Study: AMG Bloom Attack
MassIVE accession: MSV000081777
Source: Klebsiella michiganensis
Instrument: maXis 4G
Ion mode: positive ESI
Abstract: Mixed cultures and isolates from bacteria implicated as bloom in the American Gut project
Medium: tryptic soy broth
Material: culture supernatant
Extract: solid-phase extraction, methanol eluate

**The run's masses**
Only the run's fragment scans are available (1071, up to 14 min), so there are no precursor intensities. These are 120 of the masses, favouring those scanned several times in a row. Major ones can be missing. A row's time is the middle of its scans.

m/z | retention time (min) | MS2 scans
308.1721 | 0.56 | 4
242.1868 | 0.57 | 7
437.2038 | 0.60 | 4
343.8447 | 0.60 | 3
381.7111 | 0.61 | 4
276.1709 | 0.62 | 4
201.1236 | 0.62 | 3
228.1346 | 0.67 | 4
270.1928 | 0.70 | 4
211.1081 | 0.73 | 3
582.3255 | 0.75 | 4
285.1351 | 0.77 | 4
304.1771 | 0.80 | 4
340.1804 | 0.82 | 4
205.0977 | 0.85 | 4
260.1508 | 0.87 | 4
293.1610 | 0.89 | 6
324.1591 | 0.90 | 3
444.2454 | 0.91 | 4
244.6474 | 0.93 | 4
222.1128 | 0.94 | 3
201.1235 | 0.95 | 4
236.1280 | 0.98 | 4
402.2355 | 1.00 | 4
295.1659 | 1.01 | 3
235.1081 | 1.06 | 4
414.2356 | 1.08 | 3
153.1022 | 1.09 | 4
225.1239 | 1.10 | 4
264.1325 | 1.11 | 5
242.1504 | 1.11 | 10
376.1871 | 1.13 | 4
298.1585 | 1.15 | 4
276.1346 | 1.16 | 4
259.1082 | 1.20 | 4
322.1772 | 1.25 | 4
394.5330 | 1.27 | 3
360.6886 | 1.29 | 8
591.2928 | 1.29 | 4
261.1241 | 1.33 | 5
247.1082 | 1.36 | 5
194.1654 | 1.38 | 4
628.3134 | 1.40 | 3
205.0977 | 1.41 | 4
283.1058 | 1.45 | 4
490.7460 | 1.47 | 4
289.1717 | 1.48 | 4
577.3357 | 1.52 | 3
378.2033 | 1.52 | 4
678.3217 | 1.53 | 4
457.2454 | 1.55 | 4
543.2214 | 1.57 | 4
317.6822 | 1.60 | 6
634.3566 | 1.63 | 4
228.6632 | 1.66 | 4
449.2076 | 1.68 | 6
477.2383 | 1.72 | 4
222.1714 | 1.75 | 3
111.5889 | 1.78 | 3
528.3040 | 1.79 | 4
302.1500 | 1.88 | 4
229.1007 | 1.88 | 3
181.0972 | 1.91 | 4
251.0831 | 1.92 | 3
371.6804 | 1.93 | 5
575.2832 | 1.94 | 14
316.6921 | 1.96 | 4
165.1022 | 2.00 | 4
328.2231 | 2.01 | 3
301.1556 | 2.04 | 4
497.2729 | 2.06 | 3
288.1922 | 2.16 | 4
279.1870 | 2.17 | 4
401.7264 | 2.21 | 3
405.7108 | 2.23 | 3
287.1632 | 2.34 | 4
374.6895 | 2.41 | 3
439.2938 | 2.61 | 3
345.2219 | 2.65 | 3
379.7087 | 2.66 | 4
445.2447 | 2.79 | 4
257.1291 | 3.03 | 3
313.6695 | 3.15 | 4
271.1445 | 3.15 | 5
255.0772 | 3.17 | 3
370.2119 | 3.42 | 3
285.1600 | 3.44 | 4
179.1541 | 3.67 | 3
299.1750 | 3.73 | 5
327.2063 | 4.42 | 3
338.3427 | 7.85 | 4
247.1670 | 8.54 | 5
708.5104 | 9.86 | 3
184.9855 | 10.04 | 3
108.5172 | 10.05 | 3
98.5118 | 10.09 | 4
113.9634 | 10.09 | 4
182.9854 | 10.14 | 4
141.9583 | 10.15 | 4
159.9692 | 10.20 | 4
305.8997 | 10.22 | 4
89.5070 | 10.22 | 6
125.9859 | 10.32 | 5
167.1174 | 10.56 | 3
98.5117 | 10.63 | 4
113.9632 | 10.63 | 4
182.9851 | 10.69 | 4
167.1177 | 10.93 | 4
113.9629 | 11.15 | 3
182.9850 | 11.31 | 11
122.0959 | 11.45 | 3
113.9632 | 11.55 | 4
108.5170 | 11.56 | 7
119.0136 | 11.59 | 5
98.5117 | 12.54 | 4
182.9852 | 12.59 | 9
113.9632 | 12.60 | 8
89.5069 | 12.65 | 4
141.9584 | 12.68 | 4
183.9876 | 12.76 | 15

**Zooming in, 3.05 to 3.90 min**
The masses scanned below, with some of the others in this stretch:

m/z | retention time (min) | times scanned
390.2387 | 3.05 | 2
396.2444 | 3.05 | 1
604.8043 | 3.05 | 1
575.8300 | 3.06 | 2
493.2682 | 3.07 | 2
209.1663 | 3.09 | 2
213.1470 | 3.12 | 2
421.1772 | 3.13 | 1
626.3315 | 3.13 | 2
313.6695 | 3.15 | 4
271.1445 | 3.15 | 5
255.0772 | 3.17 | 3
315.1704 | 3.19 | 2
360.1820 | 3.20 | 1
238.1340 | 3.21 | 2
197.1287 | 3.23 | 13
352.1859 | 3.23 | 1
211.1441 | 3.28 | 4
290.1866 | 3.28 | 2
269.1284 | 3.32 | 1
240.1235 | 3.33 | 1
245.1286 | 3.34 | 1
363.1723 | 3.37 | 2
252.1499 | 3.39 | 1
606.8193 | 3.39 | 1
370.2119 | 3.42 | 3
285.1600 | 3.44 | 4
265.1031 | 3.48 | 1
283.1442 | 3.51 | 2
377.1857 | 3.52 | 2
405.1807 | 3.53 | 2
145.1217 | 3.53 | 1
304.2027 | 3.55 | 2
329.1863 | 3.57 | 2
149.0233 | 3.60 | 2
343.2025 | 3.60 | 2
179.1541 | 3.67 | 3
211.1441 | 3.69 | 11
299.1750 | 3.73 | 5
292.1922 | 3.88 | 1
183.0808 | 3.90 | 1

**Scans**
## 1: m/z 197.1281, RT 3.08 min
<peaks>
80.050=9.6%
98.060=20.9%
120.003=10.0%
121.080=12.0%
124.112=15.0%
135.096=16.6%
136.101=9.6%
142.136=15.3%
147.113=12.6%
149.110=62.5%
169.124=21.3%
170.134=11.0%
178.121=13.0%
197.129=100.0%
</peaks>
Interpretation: Best ion formula, uncertain: C10H17N2O2+. A better scan would help confirm this.

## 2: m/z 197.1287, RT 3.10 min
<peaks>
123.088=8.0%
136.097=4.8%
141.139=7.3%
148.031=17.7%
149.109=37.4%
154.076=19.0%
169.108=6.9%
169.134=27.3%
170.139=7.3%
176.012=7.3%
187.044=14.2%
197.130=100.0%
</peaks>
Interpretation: Best ion formula, uncertain: C10H17N2O2+. A better scan would help confirm this.

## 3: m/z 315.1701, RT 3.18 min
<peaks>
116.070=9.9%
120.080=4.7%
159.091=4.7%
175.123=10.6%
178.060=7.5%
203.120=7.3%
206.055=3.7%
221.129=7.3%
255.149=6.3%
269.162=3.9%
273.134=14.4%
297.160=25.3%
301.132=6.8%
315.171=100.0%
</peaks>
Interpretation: Formula only (level 4): C18H22N2O3, [M+H]+.
Peak formulas, by exact mass: m/z 116.070 C5H10NO2+; m/z 120.080 C8H10N+; m/z 159.091 C10H11N2+; m/z 175.123 C11H15N2+; m/z 221.129 C12H17N2O2+ (C6H6O lost); m/z 255.149 C16H19N2O+ (C2H4O2 lost); m/z 269.162 C17H21N2O+ (CH2O2 lost); m/z 297.160 C18H21N2O2+ (H2O lost); m/z 315.171 C18H23N2O3+ precursor

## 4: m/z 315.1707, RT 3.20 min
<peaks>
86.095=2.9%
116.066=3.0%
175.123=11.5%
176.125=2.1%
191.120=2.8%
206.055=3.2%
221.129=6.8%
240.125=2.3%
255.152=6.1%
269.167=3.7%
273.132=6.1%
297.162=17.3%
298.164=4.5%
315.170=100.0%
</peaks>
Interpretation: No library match. Tentative formulas, best first: C15H27N2O3S+ 0.11. Precursor loses CH2O2 to 269.167. Low-mass fragments fit 86.095 C5H12N+. Often a marker: 86.095 (leucine or isoleucine immonium); isomers are possible.

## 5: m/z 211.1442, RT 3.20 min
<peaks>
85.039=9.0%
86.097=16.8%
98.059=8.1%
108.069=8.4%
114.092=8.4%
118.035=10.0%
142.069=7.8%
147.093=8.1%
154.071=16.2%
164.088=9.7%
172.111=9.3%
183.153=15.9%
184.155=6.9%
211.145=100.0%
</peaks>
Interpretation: [M+H]+ of C11H18N2O2; a weak lead is Cyclo(proline-leucine), CC(C)CC1NC(=O)C2CCCN2C1=O or something close to it.

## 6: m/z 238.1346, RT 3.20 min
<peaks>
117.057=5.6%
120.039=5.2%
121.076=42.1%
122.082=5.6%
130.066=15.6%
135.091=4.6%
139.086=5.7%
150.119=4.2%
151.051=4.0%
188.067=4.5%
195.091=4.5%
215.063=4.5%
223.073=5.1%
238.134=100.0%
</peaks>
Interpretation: Best ion formula, uncertain: C15H16N3+. Confidence 0.66.
Structure candidates for C15H15N3 [M+H]+, most likely first: 0.23 2,7-dimethylacridine-3,6-diamine, Cc1cc2cc3cc(C)c(N)cc3nc2cc1N; 0.04 6-[2-(1H-indol-6-yl)ethyl]pyridin-2-amine, Nc1cccc(CCc2ccc3cc[nH]c3c2)n1; 0.73 not listed
Peak formulas, by exact mass: m/z 121.076 C7H9N2+; m/z 130.066 C9H8N+; m/z 135.091 C8H11N2+; m/z 195.091 C13H11N2+ (C2H5N lost); m/z 238.134 C15H16N3+ precursor

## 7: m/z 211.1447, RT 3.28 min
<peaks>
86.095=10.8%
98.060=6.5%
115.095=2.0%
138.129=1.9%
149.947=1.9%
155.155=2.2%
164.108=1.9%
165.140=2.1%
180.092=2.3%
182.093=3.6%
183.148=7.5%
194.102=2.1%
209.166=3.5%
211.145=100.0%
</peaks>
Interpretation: Best ion formula, uncertain: C11H19N2O2+. Confidence 0.79.
Structure candidates for C11H18N2O2 [M+H]+, most likely first: 0.07 Cyclo(proline-leucine), CC(C)CC1NC(=O)C2CCCN2C1=O; 0.07 CCCCC1NC(=O)C2CCCN2C1=O; 0.86 not listed
Peak formulas, by exact mass: m/z 86.095 C5H12N+; m/z 98.060 C5H8NO+; m/z 155.155 C9H19N2+ (C2O2 lost); m/z 164.108 C10H14NO+ (CH5NO lost); m/z 183.148 C10H19N2O+ (CO lost); m/z 211.145 C11H19N2O2+ precursor

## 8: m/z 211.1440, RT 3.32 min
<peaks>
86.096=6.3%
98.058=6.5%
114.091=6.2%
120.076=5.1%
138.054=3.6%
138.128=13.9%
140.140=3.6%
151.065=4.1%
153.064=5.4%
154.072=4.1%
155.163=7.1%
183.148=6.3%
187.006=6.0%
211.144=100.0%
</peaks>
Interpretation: [M+H]+ of C11H18N2O2; a weak lead is Cyclo(proline-leucine), CC(C)CC1NC(=O)C2CCCN2C1=O or something close to it. Confidence 0.67.
Structure candidates for C11H18N2O2 [M+H]+, most likely first: 0.44 Cyclo(proline-leucine), CC(C)CC1NC(=O)C2CCCN2C1=O; 0.06 CCCCC1NC(=O)C2CCCN2C1=O; 0.50 not listed
Peak formulas, by exact mass: m/z 86.096 C5H12N+; m/z 98.058 C5H8NO+; m/z 114.091 C6H12NO+ (C5H7NO lost); m/z 138.054 C7H8NO2+ (C4H11N lost); m/z 138.128 C9H16N+ (C2H3NO2 lost); m/z 153.064 C7H9N2O2+ (C4H10 lost); m/z 183.148 C10H19N2O+ (CO lost); m/z 211.144 C11H19N2O2+ precursor

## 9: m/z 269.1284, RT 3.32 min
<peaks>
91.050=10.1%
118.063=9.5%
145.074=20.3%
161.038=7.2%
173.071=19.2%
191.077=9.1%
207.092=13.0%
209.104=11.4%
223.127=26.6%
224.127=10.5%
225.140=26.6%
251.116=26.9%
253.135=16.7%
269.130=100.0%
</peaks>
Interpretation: Ion formula C16H17N2O2+; adduct and structure open.

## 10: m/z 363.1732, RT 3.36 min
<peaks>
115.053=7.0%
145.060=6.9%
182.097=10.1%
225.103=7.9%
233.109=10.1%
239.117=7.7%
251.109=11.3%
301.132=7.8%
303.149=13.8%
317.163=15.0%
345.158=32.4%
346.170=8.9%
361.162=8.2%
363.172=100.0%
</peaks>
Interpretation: Best ion formula, uncertain: C22H23N2O3+. Confidence 0.60.
Peak formulas, by exact mass: m/z 115.053 C9H7+; m/z 145.060 C5H9N2O3+; m/z 182.097 C13H12N+; m/z 225.103 C14H13N2O+; m/z 233.109 C16H13N2+; m/z 239.117 C15H15N2O+; m/z 301.132 C20H17N2O+ (C2H6O2 lost); m/z 303.149 C20H19N2O+ (C2H4O2 lost); m/z 317.163 C21H21N2O+ (CH2O2 lost); m/z 345.158 C22H21N2O2+ (H2O lost); m/z 363.172 C22H23N2O3+ precursor

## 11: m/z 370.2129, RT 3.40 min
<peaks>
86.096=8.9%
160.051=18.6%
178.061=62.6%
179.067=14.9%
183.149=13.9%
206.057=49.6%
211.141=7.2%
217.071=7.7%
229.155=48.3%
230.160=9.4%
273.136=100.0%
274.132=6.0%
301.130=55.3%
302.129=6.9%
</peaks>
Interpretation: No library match. Tentative formulas, best first: C21H28N3O3+ 0.56. If right, neutral C21H27N3O3, [M+H]+. If C21H28N3O3+: peaks explained: 274.132 C18H16N3+, 273.136 C19H17N2+, 229.155 C11H21N2O3+, 206.057 C9H8N3O3+, 183.149 C10H19N2O+, 178.061 C8H8N3O2+, 86.096 C5H12N+.

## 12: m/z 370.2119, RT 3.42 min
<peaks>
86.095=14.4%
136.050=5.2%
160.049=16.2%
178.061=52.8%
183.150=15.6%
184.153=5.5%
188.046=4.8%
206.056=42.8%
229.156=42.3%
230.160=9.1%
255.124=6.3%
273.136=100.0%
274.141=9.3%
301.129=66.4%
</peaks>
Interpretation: Best ion formula, uncertain: C21H28N3O3+. This ion alone may not settle the call. Confidence 0.58.
Peak formulas, by exact mass: m/z 86.095 C5H12N+; m/z 136.050 C6H6N3O+; m/z 160.049 C8H6N3O+; m/z 178.061 C8H8N3O2+; m/z 183.150 C10H19N2O+; m/z 188.046 C9H6N3O2+; m/z 206.056 C9H8N3O3+

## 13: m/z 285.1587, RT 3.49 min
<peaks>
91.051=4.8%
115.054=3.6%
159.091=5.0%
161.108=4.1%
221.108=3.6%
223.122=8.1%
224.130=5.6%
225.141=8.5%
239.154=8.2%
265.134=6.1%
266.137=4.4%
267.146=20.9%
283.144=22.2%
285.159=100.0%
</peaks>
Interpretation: Likely formula C17H20N2O2 ([M+H]+, ion C17H21N2O2+). Confidence 0.80.
Peak formulas, by exact mass: m/z 91.051 C2H7N2O2+; m/z 115.054 C9H7+; m/z 159.091 C10H11N2+; m/z 161.108 C10H13N2+; m/z 221.108 C15H13N2+; m/z 223.122 C15H15N2+ (C2H6O2 lost); m/z 239.154 C16H19N2+ (CH2O2 lost); m/z 267.146 C17H19N2O+ (H2O lost); m/z 285.159 C17H21N2O2+ precursor

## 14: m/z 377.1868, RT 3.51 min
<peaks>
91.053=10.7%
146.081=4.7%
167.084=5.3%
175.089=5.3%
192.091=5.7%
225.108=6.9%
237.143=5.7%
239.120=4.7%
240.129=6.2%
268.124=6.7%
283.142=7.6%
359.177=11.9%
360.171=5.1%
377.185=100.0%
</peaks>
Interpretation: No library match. No confident formula. Precursor loses H2O to 359.177.

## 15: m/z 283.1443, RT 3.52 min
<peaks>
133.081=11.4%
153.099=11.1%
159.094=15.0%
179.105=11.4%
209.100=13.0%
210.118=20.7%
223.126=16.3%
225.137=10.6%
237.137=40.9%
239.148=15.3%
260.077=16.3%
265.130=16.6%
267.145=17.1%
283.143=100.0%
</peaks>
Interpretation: Likely formula C17H18N2O2 ([M+H]+, ion C17H19N2O2+).

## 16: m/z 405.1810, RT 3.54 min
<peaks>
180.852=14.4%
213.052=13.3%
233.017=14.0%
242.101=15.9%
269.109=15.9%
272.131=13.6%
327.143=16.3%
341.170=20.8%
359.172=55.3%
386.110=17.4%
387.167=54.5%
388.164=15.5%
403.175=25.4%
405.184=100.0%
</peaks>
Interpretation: Best ion formula, uncertain: C24H25N2O4+. Confidence 0.54.
Peak formulas, by exact mass: m/z 213.052 C13H9O3+; m/z 269.109 C19H13N2+; m/z 359.172 C23H23N2O2+ (CH2O2 lost); m/z 387.167 C24H23N2O3+ (H2O lost); m/z 405.184 C24H25N2O4+ precursor

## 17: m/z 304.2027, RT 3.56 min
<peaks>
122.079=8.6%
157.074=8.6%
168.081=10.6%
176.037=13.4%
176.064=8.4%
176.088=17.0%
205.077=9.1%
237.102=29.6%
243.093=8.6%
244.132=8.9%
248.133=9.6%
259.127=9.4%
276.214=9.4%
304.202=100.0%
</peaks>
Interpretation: Best ion formula, uncertain: C17H26N3O2+. A better scan would help confirm this.

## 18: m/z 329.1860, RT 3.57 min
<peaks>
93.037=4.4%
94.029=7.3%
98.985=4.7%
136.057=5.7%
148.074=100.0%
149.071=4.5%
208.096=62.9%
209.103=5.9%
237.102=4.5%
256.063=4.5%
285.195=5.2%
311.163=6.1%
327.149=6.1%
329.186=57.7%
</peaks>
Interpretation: Best ion formula, uncertain: C19H25N2O3+. Confidence 0.67.
Peak formulas, by exact mass: m/z 94.029 C5H4NO+; m/z 148.074 C9H10NO+; m/z 149.071 C8H9N2O+; m/z 208.096 C11H14NO3+; m/z 285.195 C18H25N2O+ (CO2 lost); m/z 329.186 C19H25N2O3+ precursor

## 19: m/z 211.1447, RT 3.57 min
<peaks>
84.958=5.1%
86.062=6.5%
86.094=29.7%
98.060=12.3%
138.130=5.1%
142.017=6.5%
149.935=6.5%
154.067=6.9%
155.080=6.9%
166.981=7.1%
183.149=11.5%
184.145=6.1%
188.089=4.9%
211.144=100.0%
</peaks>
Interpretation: Best ion formula, uncertain: C11H19N2O2+.

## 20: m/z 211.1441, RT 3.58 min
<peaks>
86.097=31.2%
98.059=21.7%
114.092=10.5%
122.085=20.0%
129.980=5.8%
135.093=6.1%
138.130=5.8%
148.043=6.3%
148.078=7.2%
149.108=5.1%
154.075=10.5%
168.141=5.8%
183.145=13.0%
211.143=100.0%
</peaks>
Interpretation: [M+H]+ of C11H18N2O2; a weak lead is Cyclo(proline-leucine), CC(C)CC1NC(=O)C2CCCN2C1=O or something close to it. Confidence 0.67.
Structure candidates for C11H18N2O2 [M+H]+, most likely first: 0.44 Cyclo(proline-leucine), CC(C)CC1NC(=O)C2CCCN2C1=O; 0.56 not listed
Peak formulas, by exact mass: m/z 86.097 C5H12N+; m/z 98.059 C5H8NO+; m/z 114.092 C6H12NO+ (C5H7NO lost); m/z 135.093 C8H11N2+ (C3H8O2 lost); m/z 149.108 C9H13N2+ (C2H6O2 lost); m/z 211.143 C11H19N2O2+ precursor

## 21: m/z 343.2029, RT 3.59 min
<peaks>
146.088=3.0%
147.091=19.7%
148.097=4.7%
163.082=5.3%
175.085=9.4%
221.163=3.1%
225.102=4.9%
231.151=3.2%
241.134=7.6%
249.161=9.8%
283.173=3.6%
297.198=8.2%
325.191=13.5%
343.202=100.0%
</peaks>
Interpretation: Best ion formula, uncertain: C20H27N2O3+. A better scan would help confirm this. Confidence 0.73.
Structure candidates for C20H26N2O3 [M+H]+, most likely first: 0.11 CC(C)(C)n1nc(COc2ccccc2)c2c1CCCC2CC(=O)O; 0.89 not listed
Peak formulas, by exact mass: m/z 147.091 C9H11N2+; m/z 175.085 C10H11N2O+; m/z 221.163 C13H21N2O+; m/z 225.102 C14H13N2O+; m/z 241.134 C15H17N2O+; m/z 297.198 C19H25N2O+ (CH2O2 lost); m/z 325.191 C20H25N2O2+ (H2O lost); m/z 343.202 C20H27N2O3+ precursor

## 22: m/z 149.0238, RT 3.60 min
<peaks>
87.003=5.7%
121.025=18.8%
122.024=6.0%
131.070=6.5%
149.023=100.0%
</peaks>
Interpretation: Best ion formula, uncertain: C8H5O3+. A better scan would help confirm this.

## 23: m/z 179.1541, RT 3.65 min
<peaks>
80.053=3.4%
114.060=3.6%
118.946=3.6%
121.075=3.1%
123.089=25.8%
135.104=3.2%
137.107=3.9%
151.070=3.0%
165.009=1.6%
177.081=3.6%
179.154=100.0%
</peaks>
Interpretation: Ion formula C11H19N2+; adduct and structure open. A better scan would help confirm this.

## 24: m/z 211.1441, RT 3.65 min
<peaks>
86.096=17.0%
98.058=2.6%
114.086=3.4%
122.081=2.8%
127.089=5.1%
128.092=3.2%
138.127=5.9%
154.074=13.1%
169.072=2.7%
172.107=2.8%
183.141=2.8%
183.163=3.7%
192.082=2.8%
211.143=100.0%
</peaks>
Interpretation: Likely formula C11H18N2O2 ([M+H]+, ion C11H19N2O2+). Confidence 0.81.
Structure candidates for C11H18N2O2 [M+H]+, most likely first: 0.44 Cyclo(proline-leucine), CC(C)CC1NC(=O)C2CCCN2C1=O; 0.11 CCCCC1NC(=O)C2CCCN2C1=O; 0.45 not listed
Peak formulas, by exact mass: m/z 86.096 C5H12N+; m/z 98.058 C5H8NO+; m/z 138.127 C9H16N+ (C2H3NO2 lost); m/z 211.143 C11H19N2O2+ precursor

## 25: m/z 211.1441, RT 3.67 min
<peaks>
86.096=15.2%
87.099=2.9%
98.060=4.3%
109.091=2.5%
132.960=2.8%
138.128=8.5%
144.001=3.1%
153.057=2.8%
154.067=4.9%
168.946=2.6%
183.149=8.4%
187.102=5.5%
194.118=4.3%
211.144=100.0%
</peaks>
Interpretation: [M+H]+ of C11H18N2O2; a weak lead is Cyclo(proline-leucine), CC(C)CC1NC(=O)C2CCCN2C1=O or something close to it.

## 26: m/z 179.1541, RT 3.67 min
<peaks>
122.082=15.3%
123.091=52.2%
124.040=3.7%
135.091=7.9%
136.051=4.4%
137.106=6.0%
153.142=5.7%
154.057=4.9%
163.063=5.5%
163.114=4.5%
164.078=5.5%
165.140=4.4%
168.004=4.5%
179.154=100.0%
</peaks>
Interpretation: Likely formula C11H18N2 ([M+H]+, ion C11H19N2+). Confidence 0.89.
Structure candidates for C11H18N2 [M+H]+, most likely first: 0.37 Cc1cnc(C)c(CCC(C)C)n1; 0.13 2,3-dimethyl-5-(2-methylbutyl)pyrazine, CCC(C)Cc1cnc(C)c(C)n1; 0.07 5-Isopentyl-2,3-dimethylpyrazine, Cc1ncc(CCC(C)C)nc1C; 0.06 3,5-dimethyl-2-(3-methylbutyl)pyrazine, Cc1cnc(CCC(C)C)c(C)n1; 0.06 2,5-Dimethyl-3-(2-methylbutyl)pyrazine, CCC(C)Cc1nc(C)cnc1C; 0.31 not listed
Peak formulas, by exact mass: m/z 123.091 C7H11N2+ (C4H8 lost); m/z 135.091 C8H11N2+ (C3H8 lost); m/z 137.106 C8H13N2+ (C3H6 lost); m/z 179.154 C11H19N2+ precursor

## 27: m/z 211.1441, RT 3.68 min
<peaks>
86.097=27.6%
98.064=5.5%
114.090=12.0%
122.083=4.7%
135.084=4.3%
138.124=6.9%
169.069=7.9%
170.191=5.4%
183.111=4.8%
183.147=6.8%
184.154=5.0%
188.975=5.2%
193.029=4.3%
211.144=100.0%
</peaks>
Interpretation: [M+H]+ of C11H18N2O2; a weak lead is Cyclo(proline-leucine), CC(C)CC1NC(=O)C2CCCN2C1=O or something close to it.

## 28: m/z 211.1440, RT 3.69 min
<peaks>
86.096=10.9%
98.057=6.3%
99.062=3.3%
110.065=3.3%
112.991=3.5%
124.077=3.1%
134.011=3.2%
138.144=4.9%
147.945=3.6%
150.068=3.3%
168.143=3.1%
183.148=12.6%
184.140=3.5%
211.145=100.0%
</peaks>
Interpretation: Likely formula C11H18N2O2 ([M+H]+, ion C11H19N2O2+).

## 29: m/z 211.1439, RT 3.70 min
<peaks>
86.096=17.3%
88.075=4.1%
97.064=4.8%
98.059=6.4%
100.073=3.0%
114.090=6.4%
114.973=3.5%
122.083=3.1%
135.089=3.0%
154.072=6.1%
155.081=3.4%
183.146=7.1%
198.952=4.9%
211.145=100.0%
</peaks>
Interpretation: Likely formula C11H18N2O2 ([M+H]+, ion C11H19N2O2+). Confidence 0.73. Class: Carboxylic acids and derivatives.
Structure candidates for C11H18N2O2 [M+H]+, most likely first: 0.32 Cyclo(proline-leucine), CC(C)CC1NC(=O)C2CCCN2C1=O; 0.05 CCCCC1NC(=O)C2CCCN2C1=O; 0.63 not listed
Peak formulas, by exact mass: m/z 86.096 C5H12N+; m/z 88.075 C4H10NO+; m/z 97.064 C6H9O+; m/z 98.059 C5H8NO+; m/z 114.090 C6H12NO+ (C5H7NO lost); m/z 155.081 C7H11N2O2+ (C4H8 lost); m/z 211.145 C11H19N2O2+ precursor

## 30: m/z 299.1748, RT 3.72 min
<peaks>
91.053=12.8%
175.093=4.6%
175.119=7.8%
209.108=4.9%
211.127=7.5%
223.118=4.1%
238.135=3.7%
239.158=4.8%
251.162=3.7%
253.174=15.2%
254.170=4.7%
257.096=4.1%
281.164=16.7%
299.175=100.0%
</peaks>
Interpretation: Best ion formula, uncertain: C18H23N2O2+.

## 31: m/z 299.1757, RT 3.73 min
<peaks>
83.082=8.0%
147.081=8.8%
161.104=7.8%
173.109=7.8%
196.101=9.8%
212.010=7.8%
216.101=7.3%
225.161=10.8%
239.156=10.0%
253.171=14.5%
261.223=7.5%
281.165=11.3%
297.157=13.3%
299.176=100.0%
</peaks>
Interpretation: Best ion formula, uncertain: C18H23N2O2+.

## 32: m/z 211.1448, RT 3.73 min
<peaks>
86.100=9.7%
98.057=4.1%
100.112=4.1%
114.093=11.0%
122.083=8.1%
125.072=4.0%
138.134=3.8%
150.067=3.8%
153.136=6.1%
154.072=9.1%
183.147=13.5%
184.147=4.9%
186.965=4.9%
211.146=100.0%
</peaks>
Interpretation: [M+H]+ of C11H18N2O2; a weak lead is Cyclo(proline-leucine), CC(C)CC1NC(=O)C2CCCN2C1=O or something close to it. Confidence 0.61.
Structure candidates for C11H18N2O2 [M+H]+, most likely first: 0.44 Cyclo(proline-leucine), CC(C)CC1NC(=O)C2CCCN2C1=O; 0.56 not listed
Peak formulas, by exact mass: m/z 100.112 C6H14N+; m/z 114.093 C6H12NO+ (C5H7NO lost); m/z 125.072 C6H9N2O+ (C5H10O lost); m/z 183.147 C10H19N2O+ (CO lost); m/z 211.146 C11H19N2O2+ precursor

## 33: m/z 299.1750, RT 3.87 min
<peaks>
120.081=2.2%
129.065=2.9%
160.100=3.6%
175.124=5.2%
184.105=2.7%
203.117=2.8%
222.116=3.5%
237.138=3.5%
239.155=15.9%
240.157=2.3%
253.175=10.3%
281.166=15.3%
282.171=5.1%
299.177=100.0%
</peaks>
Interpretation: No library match. No confident formula. Precursor loses H2O to 281.166, C2H4O2 to 239.155. Low-mass fragments fit 120.081 C8H10N+.

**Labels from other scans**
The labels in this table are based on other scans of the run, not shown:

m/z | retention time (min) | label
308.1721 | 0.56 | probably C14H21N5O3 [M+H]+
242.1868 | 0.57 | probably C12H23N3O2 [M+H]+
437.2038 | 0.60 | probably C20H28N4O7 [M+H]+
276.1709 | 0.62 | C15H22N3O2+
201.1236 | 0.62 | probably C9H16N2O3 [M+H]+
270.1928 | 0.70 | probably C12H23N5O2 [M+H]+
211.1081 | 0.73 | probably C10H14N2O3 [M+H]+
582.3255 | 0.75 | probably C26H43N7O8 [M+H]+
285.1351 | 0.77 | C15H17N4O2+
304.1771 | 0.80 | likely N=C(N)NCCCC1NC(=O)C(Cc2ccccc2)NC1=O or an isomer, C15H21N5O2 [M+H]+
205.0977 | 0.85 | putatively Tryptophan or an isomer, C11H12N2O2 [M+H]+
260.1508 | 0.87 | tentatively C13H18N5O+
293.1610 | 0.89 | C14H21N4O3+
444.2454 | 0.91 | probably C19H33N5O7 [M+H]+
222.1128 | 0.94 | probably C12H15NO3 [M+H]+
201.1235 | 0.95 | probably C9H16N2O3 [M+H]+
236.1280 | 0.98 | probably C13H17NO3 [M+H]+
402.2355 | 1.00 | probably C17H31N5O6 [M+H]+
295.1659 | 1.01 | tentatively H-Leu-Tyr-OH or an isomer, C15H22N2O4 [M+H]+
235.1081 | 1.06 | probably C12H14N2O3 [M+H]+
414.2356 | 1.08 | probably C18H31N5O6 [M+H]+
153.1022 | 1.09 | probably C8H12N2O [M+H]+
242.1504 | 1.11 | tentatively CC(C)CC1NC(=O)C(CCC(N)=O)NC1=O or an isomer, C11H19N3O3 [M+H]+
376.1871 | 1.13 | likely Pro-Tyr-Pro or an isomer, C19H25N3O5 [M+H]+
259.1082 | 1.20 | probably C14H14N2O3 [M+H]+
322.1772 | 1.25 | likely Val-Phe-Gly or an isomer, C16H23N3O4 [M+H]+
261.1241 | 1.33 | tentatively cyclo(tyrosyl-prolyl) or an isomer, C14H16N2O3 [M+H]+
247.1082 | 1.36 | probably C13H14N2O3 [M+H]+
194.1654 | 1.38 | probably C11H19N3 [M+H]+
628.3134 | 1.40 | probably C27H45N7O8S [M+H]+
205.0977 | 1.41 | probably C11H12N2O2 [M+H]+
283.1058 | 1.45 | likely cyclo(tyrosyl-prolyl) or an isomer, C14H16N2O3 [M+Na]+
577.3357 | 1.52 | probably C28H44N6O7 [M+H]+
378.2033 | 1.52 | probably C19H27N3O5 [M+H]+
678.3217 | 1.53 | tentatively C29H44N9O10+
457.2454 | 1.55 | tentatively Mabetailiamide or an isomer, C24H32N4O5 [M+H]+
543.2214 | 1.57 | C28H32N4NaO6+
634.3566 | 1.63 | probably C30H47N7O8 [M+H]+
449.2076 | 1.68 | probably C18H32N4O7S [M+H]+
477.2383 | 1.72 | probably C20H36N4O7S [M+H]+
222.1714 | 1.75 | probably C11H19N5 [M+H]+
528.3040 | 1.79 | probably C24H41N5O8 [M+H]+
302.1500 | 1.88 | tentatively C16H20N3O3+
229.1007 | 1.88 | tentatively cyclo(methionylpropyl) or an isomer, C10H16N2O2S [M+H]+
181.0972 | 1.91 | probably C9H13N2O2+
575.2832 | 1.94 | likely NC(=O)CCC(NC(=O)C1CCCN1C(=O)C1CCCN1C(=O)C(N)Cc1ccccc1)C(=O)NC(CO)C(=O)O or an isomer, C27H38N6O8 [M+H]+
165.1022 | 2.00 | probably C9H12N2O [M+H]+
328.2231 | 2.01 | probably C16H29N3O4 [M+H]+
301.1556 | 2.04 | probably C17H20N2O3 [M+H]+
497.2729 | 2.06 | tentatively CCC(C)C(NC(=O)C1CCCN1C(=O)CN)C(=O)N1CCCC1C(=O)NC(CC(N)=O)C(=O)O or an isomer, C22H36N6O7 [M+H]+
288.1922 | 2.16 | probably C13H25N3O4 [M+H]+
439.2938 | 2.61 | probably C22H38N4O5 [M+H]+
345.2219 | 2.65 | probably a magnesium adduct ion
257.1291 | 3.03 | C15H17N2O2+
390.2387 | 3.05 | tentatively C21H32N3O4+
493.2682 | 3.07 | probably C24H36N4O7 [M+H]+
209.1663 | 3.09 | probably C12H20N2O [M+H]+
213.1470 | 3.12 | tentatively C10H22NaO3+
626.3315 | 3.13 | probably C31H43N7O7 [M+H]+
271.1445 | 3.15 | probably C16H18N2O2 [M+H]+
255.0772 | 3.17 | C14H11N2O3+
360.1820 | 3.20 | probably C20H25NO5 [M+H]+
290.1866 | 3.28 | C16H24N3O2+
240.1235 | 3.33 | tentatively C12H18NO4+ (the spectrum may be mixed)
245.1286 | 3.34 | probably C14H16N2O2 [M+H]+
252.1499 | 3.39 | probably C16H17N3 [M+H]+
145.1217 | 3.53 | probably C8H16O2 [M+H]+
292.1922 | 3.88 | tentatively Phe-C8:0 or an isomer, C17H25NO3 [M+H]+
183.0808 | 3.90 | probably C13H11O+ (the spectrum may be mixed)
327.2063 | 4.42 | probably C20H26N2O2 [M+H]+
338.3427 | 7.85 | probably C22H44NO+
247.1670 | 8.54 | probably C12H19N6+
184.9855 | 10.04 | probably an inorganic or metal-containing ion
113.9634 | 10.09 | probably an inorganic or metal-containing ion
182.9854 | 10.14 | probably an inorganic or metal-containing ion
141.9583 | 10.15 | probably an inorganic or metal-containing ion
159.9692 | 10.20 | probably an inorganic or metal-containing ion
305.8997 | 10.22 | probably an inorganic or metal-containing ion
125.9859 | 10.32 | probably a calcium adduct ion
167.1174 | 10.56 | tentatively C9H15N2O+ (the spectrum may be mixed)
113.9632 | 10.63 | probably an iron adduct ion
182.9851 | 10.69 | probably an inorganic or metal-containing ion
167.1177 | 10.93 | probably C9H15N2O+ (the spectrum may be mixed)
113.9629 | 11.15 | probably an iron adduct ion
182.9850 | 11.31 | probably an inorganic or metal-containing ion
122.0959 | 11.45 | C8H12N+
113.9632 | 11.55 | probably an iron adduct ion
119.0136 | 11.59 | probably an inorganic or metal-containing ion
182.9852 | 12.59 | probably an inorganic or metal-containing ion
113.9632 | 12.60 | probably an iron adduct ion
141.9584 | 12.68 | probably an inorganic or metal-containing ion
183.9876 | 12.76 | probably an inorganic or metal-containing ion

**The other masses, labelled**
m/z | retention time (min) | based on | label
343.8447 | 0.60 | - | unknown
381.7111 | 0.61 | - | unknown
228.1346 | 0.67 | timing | probably [M+NH4]+ of the molecule that gives 211.1081 (C10H14N2O3)
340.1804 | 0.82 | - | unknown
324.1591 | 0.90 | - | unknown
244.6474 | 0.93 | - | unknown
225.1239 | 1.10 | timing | probably [M+H-NH3]+ of the molecule that gives 242.1504 (tentatively CC(C)CC1NC(=O)C(CCC(N)=O)NC1=O or an isomer)
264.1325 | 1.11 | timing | probably [M+Na]+ of the molecule that gives 242.1504 (tentatively CC(C)CC1NC(=O)C(CCC(N)=O)NC1=O or an isomer)
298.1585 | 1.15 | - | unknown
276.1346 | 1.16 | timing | probably [M+NH4]+ of the molecule that gives 259.1082 (C14H14N2O3)
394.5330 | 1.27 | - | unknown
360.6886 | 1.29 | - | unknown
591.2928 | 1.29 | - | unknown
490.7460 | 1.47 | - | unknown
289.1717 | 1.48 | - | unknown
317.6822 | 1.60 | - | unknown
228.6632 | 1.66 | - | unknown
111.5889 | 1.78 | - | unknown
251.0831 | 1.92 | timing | probably [M+Na]+ of the molecule that gives 229.1007 (tentatively cyclo(methionylpropyl) or an isomer)
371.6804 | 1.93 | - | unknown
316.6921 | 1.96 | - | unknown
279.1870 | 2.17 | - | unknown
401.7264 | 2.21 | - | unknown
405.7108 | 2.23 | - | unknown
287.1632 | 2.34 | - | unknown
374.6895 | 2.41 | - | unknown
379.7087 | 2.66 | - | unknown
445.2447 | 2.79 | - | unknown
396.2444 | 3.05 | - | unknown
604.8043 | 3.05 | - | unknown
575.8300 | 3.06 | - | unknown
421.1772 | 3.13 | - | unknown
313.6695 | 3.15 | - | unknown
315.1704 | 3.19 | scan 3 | probably C18H22N2O3 [M+H]+
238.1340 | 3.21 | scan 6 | tentatively C15H16N3+
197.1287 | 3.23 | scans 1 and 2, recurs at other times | tentatively C10H17N2O2+ (perhaps background, or a peak's tail)
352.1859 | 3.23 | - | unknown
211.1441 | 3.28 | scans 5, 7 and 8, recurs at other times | tentatively Cyclo(proline-leucine) or an isomer, C11H18N2O2 [M+H]+ (perhaps background, or a peak's tail)
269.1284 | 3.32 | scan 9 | probably C16H17N2O2+
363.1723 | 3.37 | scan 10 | tentatively C22H23N2O3+
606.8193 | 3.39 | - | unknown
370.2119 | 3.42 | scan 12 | tentatively C21H28N3O3+
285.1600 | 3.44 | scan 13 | probably C17H20N2O2 [M+H]+
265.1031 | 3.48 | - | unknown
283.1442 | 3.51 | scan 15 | probably C17H18N2O2 [M+H]+
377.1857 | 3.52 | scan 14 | unknown
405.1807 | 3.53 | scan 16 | tentatively C24H25N2O4+
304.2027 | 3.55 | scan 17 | tentatively C17H26N3O2+
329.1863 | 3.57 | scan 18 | tentatively C19H25N2O3+
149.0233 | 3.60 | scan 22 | tentatively C8H5O3+
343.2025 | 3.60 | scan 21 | tentatively C20H27N2O3+
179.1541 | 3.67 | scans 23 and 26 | probably C11H18N2 [M+H]+
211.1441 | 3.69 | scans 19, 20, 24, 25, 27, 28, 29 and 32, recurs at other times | tentatively Cyclo(proline-leucine) or an isomer, C11H18N2O2 [M+H]+ (perhaps background, or a peak's tail)
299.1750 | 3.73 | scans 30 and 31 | tentatively C18H23N2O2+
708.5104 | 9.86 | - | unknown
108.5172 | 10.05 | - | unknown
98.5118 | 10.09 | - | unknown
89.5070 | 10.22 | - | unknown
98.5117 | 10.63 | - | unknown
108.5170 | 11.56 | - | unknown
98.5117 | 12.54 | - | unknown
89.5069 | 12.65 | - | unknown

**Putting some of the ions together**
- At 0.73 min, 2 masses probably come from one molecule, C10H14N2O3: 211.1081 [M+H]+ and 228.1346 [M+NH4]+.
- At 1.11 min, 3 masses probably come from one molecule, tentatively CC(C)CC1NC(=O)C(CCC(N)=O)NC1=O or an isomer (C11H19N3O3): 242.1504 [M+H]+, 264.1325 [M+Na]+ and 225.1239 [M+H-NH3]+.
- At 1.20 min, 2 masses probably come from one molecule, C14H14N2O3: 259.1082 [M+H]+ and 276.1346 [M+NH4]+.
- At 1.88 min, 2 masses probably come from one molecule, tentatively cyclo(methionylpropyl) or an isomer (C10H16N2O2S): 229.1007 [M+H]+ and 251.0831 [M+Na]+.